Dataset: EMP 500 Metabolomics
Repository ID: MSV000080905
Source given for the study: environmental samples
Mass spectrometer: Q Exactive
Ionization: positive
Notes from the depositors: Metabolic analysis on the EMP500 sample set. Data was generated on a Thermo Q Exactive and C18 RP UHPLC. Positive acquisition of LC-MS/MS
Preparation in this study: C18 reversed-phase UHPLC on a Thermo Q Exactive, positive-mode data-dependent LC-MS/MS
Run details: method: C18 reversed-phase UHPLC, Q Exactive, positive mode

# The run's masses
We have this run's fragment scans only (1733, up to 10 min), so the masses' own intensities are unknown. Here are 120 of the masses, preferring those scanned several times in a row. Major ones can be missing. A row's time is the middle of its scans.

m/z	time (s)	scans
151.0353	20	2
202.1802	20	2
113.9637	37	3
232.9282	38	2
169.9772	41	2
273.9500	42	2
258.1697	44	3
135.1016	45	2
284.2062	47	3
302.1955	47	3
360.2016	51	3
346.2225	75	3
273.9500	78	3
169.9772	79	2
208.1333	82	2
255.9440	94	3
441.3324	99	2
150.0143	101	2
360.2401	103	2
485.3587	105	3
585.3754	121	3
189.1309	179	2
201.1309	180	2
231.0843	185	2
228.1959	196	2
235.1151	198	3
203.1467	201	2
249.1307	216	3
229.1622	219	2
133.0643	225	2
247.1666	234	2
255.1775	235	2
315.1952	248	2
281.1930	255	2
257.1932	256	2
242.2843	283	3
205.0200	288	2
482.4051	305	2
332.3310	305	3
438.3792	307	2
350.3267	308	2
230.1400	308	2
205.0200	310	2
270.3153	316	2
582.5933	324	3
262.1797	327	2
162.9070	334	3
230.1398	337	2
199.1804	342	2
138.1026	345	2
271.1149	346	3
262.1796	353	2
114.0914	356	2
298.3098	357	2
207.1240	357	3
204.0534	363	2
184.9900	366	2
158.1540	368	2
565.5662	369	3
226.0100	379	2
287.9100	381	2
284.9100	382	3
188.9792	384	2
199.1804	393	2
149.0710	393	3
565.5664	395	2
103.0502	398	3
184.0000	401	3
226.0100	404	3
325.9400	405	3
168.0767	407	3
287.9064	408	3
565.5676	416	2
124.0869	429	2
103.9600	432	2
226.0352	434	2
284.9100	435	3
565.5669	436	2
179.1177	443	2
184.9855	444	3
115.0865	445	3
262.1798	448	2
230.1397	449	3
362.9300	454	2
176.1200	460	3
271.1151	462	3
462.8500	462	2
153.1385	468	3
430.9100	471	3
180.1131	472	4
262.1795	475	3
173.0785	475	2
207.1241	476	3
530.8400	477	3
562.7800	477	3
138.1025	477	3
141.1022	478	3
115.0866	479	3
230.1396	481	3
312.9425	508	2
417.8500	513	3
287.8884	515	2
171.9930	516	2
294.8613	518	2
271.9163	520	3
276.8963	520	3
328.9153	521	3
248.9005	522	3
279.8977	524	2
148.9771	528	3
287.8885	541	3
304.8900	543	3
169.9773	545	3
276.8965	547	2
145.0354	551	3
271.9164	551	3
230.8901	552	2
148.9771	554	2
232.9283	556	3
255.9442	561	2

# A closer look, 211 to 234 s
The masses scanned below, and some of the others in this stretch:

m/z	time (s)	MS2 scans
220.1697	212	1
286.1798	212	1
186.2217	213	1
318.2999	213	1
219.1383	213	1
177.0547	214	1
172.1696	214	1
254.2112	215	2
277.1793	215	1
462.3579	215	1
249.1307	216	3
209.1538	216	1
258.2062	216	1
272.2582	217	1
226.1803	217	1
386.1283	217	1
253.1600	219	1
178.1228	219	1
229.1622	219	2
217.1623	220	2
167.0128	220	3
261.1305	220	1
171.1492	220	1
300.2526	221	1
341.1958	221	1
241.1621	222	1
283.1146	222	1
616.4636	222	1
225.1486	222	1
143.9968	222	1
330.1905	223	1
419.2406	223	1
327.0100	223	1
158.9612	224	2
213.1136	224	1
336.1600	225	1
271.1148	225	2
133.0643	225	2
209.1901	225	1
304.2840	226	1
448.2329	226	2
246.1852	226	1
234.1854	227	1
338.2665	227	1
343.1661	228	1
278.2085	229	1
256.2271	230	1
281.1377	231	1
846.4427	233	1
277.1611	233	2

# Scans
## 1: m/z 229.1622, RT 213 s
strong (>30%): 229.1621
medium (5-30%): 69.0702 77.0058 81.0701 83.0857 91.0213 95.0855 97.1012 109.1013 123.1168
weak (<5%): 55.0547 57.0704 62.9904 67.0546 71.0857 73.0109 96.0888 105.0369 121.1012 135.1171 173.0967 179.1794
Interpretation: Ion C13H25OS+, likely [M+H]+ of C13H24OS; structure open.
Fragment ions:
- 229.1621 = precursor
- 179.1794 = C13H23+ (loss of H2OS)
- 135.1171 = C10H15+
- 123.1168 = C9H15+ (loss of C4H10OS)
- 121.1012 = C9H13+
- 109.1013 = C8H13+ (loss of C5H12OS)
- 105.0369 = C4H9OS+ (loss of C9H16)
- 97.1012 = C7H13+ (loss of C6H12OS)
- 95.0855 = C7H11+ (loss of C6H14OS)
- 91.0213 = C3H7OS+ (loss of C10H18)
- 83.0857 = C6H11+ (loss of C7H14OS)
- 81.0701 = C6H9+ (loss of C7H16OS)
- 77.0058 = C2H5OS+ (loss of C11H20)
- 73.0109 = C3H5S+ (loss of C10H20O)
- 71.0857 = C5H11+ (loss of C8H14OS)
- 69.0702 = C5H9+ (loss of C8H16OS)
- 67.0546 = C5H7+ (loss of C8H18OS)
- 62.9904 = CH3OS+ (loss of C12H22)
- 57.0704 = C4H9+ (loss of C9H16OS)
- 55.0547 = C4H7+ (loss of C9H18OS)

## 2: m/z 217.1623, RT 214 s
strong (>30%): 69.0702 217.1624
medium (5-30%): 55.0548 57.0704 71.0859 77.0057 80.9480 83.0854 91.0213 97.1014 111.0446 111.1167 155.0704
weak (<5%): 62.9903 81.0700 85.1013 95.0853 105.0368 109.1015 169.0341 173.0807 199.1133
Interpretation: Ion C12H25OS+, likely [M+H]+ of C12H24OS; structure open.
Fragment ions:
- 217.1624 = precursor
- 111.1167 = C8H15+ (loss of C4H10OS)
- 109.1015 = C8H13+
- 105.0368 = C4H9OS+ (loss of C8H16)
- 97.1014 = C7H13+ (loss of C5H12OS)
- 95.0853 = C7H11+
- 91.0213 = C3H7OS+ (loss of C9H18)
- 85.1013 = C6H13+ (loss of C6H12OS)
- 83.0854 = C6H11+ (loss of C6H14OS)
- 81.0700 = C6H9+
- 77.0057 = C2H5OS+ (loss of C10H20)
- 71.0859 = C5H11+ (loss of C7H14OS)
- 69.0702 = C5H9+ (loss of C7H16OS)
- 62.9903 = CH3OS+ (loss of C11H22)
- 57.0704 = C4H9+ (loss of C8H16OS)
- 55.0548 = C4H7+ (loss of C8H18OS)
Structure candidates for C12H24OS [M+H]+, most likely first:
- 10% CCCCCCCCCCCC=S=O (in silico)
- 90% none of these

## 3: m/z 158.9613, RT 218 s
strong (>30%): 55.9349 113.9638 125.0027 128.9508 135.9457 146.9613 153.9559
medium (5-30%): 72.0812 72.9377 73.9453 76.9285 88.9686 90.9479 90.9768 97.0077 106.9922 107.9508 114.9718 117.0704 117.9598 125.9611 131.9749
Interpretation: Likely inorganic or metal-containing ion.

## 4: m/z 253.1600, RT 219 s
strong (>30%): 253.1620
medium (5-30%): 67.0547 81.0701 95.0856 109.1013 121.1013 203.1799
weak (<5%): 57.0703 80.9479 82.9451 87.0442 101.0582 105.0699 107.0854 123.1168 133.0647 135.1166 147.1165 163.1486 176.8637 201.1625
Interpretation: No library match. No formula scored well. Small ions: 147.1165 C11H15+, 135.1166 C10H15+, 121.1013 C9H13+, 109.1013 C8H13+, 107.0854 C8H11+, 105.0699 C8H9+, 95.0856 C7H11+, 81.0701 C6H9+, 67.0547 C5H7+, 57.0703 C4H9+.

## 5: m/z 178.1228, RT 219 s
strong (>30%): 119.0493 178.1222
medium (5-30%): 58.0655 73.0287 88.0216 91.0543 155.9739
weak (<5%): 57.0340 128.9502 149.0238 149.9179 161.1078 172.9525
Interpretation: Composition C11H16NO+; not identified further.
Fragment ions:
- 178.1222 = precursor
- 119.0493 = C8H7O+ (loss of C3H9N)
- 91.0543 = C7H7+ (loss of C4H9NO)
- 58.0655 = C3H8N+ (loss of C8H8O)
- 57.0340 = C3H5O+ (loss of C8H11N)
Structure candidates for C11H16NO [M]+, most likely first:
- 40% trimethyl(phenacyl)azanium, C[N+](C)(C)CC(=O)c1ccccc1
- 14% (2-formylphenyl)methyl-trimethylazanium, C[N+](C)(C)Cc1ccccc1C=O
- 10% (3-formylphenyl)methyl-trimethylazanium, C[N+](C)(C)Cc1cccc(C=O)c1
- 3% (4-formylphenyl)methyl-trimethylazanium, C[N+](C)(C)Cc1ccc(C=O)cc1
- 33% none of these

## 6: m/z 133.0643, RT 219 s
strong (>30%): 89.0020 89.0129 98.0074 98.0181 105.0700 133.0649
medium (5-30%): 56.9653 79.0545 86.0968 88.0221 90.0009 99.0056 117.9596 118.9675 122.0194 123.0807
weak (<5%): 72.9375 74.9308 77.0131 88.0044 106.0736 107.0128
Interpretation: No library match. No formula scored well. Losses from the precursor: CO to 105.0700. Small ions: 105.0700 C8H9+, 86.0968 C5H12N+, 79.0545 C6H7+. Possible markers: 86.0968 (leucine or isoleucine immonium).

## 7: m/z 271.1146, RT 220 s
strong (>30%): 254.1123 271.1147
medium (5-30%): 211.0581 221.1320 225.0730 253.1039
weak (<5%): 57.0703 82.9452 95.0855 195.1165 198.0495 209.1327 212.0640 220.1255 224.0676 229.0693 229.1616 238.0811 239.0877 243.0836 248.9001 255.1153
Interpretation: Ion formula probably C17H19OS+.
Fragment ions:
- 271.1147 = precursor
- 254.1123 = C17H18S+•
- 253.1039 = C17H17S+ (loss of H2O)
- 239.0877 = C16H15S+ (loss of CH4O)
- 238.0811 = C16H14S+•
- 229.0693 = C14H13OS+ (loss of C3H6)
- 225.0730 = C15H13S+ (loss of C2H6O)
- 221.1320 = C17H17+ (loss of H2OS)
- 211.0581 = C14H11S+ (loss of C3H8O)
- 209.1327 = C16H17+ (loss of CH2OS)
- 57.0703 = C4H9+

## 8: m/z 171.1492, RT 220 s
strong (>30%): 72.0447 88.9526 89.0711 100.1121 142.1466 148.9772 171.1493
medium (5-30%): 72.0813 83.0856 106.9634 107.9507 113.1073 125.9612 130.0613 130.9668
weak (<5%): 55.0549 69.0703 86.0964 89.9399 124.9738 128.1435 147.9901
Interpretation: Ion C9H19N2O+, likely [M+H]+ of C9H18N2O; structure open.
Fragment ions:
- 171.1493 = precursor
- 113.1073 = C6H13N2+ (loss of C3H6O)
- 100.1121 = C6H14N+ (loss of C3H5NO)
- 89.0711 = C3H9N2O+ (loss of C6H10)
- 83.0856 = C6H11+ (loss of C3H8N2O)
- 72.0813 = C4H10N+ (loss of C5H9NO)
- 72.0447 = C3H6NO+ (loss of C6H13N)
Structure candidates for C9H18N2O [M+H]+, most likely first:
- 33% 3-Cyclohexyl-1,1-dimethylurea, CN(C)C(=O)NC1CCCCC1
- 4% 1-Cyclohexyl-3-ethylurea, CCNC(=O)NC1CCCCC1
- 63% none of these

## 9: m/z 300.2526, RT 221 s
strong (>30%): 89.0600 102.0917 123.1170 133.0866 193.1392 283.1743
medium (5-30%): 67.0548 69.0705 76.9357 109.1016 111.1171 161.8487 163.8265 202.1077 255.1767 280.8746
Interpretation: Ion formula probably C17H34NO3+.
Fragment ions:
- 123.1170 = C9H15+ (loss of C8H19NO3)
- 111.1171 = C8H15+ (loss of C9H19NO3)
- 109.1016 = C8H13+ (loss of C9H21NO3)
- 102.0917 = C5H12NO+ (loss of C12H22O2)
- 69.0705 = C5H9+
- 67.0548 = C5H7+

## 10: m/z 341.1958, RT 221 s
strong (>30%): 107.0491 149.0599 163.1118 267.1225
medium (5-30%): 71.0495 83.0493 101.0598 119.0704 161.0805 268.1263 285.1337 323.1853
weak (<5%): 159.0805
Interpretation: Composition C18H29O6+; not identified further. Likely class: Benzene and substituted derivatives.
Fragment ions:
- 323.1853 = C18H27O5+ (loss of H2O)
- 285.1337 = C14H21O6+ (loss of C4H8)
- 267.1225 = C14H19O5+ (loss of C4H10O)
- 163.1118 = C11H15O+ (loss of C7H14O5)
- 161.0805 = C7H13O4+ (loss of C11H16O2)
- 149.0599 = C9H9O2+ (loss of C9H20O4)
- 119.0704 = C5H11O3+
- 107.0491 = C7H7O+
- 101.0598 = C5H9O2+
- 83.0493 = C5H7O+
- 71.0495 = C4H7O+

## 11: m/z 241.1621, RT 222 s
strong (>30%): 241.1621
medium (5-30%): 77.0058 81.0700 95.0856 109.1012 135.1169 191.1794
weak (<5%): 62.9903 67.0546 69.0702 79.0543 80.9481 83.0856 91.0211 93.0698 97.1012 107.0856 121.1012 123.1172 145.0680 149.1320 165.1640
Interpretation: Ion C14H25OS+, likely [M+H]+ of C14H24OS; structure open.
Fragment ions:
- 241.1621 = precursor
- 191.1794 = C14H23+ (loss of H2OS)
- 165.1640 = C12H21+ (loss of C2H4OS)
- 149.1320 = C11H17+ (loss of C3H8OS)
- 145.0680 = C7H13OS+ (loss of C7H12)
- 135.1169 = C10H15+ (loss of C4H10OS)
- 123.1172 = C9H15+ (loss of C5H10OS)
- 121.1012 = C9H13+ (loss of C5H12OS)
- 109.1012 = C8H13+ (loss of C6H12OS)
- 107.0856 = C8H11+ (loss of C6H14OS)
- 97.1012 = C7H13+ (loss of C7H12OS)
- 95.0856 = C7H11+ (loss of C7H14OS)
- 93.0698 = C7H9+ (loss of C7H16OS)
- 91.0211 = C3H7OS+ (loss of C11H18)
- 83.0856 = C6H11+ (loss of C8H14OS)
- 81.0700 = C6H9+ (loss of C8H16OS)
- 79.0543 = C6H7+ (loss of C8H18OS)
- 77.0058 = C2H5OS+ (loss of C12H20)
- 69.0702 = C5H9+ (loss of C9H16OS)
- 67.0546 = C5H7+ (loss of C9H18OS)
- 62.9903 = CH3OS+ (loss of C13H22)

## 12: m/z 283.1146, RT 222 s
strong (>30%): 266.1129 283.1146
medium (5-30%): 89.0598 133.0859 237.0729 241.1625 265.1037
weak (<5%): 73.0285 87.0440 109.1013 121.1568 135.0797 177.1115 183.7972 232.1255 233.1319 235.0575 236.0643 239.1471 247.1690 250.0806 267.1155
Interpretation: Ion formula probably C16H20NaOS+. This ion alone may not settle the call.

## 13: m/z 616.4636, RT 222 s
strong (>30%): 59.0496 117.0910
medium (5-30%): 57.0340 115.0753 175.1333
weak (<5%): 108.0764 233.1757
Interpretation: Likely PPG (10), CC(O)COC(C)COC(C)COC(C)COC(C)COC(C)COC(C)COC(C)COC(C)COC(C)CO (C30H62O11, [M+NH4]+). Likely class: Organooxygen compounds.
Fragment ions:
- 175.1333 = C9H19O3+
- 117.0910 = C6H13O2+
- 115.0753 = C6H11O2+
- 59.0496 = C3H7O+
- 57.0340 = C3H5O+
Structure candidates for C30H62O11 [M+NH4]+, most likely first:
- 81% PPG (10), CC(O)COC(C)COC(C)COC(C)COC(C)COC(C)COC(C)COC(C)COC(C)COC(C)CO
- 6% CC(O)COC(C)COC(C)COC(C)COC(C)COCC(C)OCC(C)OCC(C)OCC(C)OCC(C)O
- 13% none of these

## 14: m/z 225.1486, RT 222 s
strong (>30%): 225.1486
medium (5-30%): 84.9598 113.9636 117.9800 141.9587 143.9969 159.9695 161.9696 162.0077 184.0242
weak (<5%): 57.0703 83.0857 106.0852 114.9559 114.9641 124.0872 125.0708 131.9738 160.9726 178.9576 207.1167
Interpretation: Ion formula probably C13H21O3+. This scan alone may not settle the call.

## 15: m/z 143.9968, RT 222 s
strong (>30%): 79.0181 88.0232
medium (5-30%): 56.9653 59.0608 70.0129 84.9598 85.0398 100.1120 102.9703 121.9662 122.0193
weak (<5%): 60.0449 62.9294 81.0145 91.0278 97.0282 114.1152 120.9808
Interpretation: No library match. No formula scored well. Small ions: 79.0181 C5H3O+.

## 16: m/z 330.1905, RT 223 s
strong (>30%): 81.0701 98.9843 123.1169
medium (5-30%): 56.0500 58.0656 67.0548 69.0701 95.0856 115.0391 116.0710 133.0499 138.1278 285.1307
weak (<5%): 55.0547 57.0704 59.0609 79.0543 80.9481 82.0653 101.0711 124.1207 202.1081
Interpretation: Ion C16H28NO6+, likely [M+H]+ of C16H27NO6; structure open. Likely class: Fatty Acyls.
Fragment ions:
- 138.1278 = C9H16N+ (loss of C7H12O6)
- 133.0499 = C5H9O4+ (loss of C11H19NO2)
- 123.1169 = C9H15+
- 116.0710 = C5H10NO2+
- 115.0391 = C5H7O3+
- 95.0856 = C7H11+
- 81.0701 = C6H9+
- 79.0543 = C6H7+
- 69.0701 = C5H9+
- 67.0548 = C5H7+
- 58.0656 = C3H8N+
- 56.0500 = C3H6N+

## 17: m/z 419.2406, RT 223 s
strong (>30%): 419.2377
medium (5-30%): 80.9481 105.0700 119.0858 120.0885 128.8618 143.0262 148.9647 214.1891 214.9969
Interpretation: Ion formula probably C22H36NaO6+.

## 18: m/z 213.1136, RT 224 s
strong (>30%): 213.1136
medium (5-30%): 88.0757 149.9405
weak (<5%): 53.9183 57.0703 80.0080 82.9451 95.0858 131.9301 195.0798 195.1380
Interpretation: Likely inorganic or metal-containing ion.

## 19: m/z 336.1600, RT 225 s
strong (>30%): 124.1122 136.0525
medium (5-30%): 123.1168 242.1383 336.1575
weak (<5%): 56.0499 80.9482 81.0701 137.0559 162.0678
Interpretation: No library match. No formula scored well. Small ions: 124.1122 C8H14N+, 123.1168 C9H15+.

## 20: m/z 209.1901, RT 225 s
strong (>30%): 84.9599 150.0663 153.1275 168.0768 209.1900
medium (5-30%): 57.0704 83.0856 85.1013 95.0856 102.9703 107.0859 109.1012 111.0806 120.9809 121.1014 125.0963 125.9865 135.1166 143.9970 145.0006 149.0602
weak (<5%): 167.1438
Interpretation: Composition C14H25O+; not identified further.

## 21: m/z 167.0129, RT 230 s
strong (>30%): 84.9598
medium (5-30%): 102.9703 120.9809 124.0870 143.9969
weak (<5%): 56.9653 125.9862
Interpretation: Likely inorganic or metal-containing ion.

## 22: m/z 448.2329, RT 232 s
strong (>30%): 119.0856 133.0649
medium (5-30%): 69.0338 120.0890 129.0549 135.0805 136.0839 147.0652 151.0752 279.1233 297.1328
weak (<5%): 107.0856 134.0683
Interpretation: Ion C24H34NO7+, likely [M+NH4]+ of C24H30O7; structure open.
Fragment ions:
- 297.1328 = C15H21O6+ (loss of C9H13NO)
- 279.1233 = C15H19O5+ (loss of C9H15NO2)
- 151.0752 = C9H11O2+
- 147.0652 = C6H11O4+
- 135.0805 = C9H11O+
- 133.0649 = C9H9O+
- 129.0549 = C6H9O3+
- 119.0856 = C9H11+
- 69.0338 = C4H5O+

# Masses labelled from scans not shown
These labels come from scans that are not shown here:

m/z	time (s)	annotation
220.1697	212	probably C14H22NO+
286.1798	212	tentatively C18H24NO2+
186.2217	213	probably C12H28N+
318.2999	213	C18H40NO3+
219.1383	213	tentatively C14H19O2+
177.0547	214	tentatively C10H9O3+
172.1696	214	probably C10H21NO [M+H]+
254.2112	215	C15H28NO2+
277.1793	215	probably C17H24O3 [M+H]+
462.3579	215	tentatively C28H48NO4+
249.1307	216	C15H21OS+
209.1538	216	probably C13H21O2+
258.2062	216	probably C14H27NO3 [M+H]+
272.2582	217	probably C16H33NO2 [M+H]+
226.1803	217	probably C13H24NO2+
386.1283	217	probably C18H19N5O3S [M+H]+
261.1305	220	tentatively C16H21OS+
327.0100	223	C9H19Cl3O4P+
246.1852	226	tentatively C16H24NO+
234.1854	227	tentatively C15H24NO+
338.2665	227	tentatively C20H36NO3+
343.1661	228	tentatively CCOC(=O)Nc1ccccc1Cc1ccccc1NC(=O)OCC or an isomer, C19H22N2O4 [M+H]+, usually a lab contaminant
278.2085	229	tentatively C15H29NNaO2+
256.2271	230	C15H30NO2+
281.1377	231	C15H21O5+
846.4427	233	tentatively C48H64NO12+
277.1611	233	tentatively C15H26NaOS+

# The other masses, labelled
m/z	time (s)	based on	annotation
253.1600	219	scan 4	unknown
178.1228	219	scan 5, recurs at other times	C11H16NO+ (perhaps background, or a peak's tail)
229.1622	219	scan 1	probably C13H24OS [M+H]+
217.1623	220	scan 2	probably C12H24OS [M+H]+
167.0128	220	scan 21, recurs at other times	probably an inorganic or metal-containing ion (perhaps background, or a peak's tail)
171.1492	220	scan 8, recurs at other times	probably C9H18N2O [M+H]+ (perhaps background, or a peak's tail)
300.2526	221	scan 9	tentatively C17H34NO3+
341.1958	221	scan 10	C18H29O6+
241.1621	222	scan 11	probably C14H24OS [M+H]+
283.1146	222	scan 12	tentatively C16H20NaOS+
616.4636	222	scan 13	likely PPG (10), C30H62O11 [M+NH4]+, usually a lab contaminant
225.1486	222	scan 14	tentatively C13H21O3+
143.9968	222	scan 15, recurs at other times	unknown (perhaps background, or a peak's tail)
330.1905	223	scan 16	probably C16H27NO6 [M+H]+
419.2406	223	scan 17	tentatively C22H36NaO6+
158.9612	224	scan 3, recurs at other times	probably an inorganic or metal-containing ion (perhaps background, or a peak's tail)
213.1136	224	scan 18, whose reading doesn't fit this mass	unknown
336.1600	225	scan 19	unknown
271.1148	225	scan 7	tentatively C17H19OS+
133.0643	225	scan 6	unknown
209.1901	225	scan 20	probably C14H25O+
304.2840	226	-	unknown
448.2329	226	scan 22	probably C24H30O7 [M+NH4]+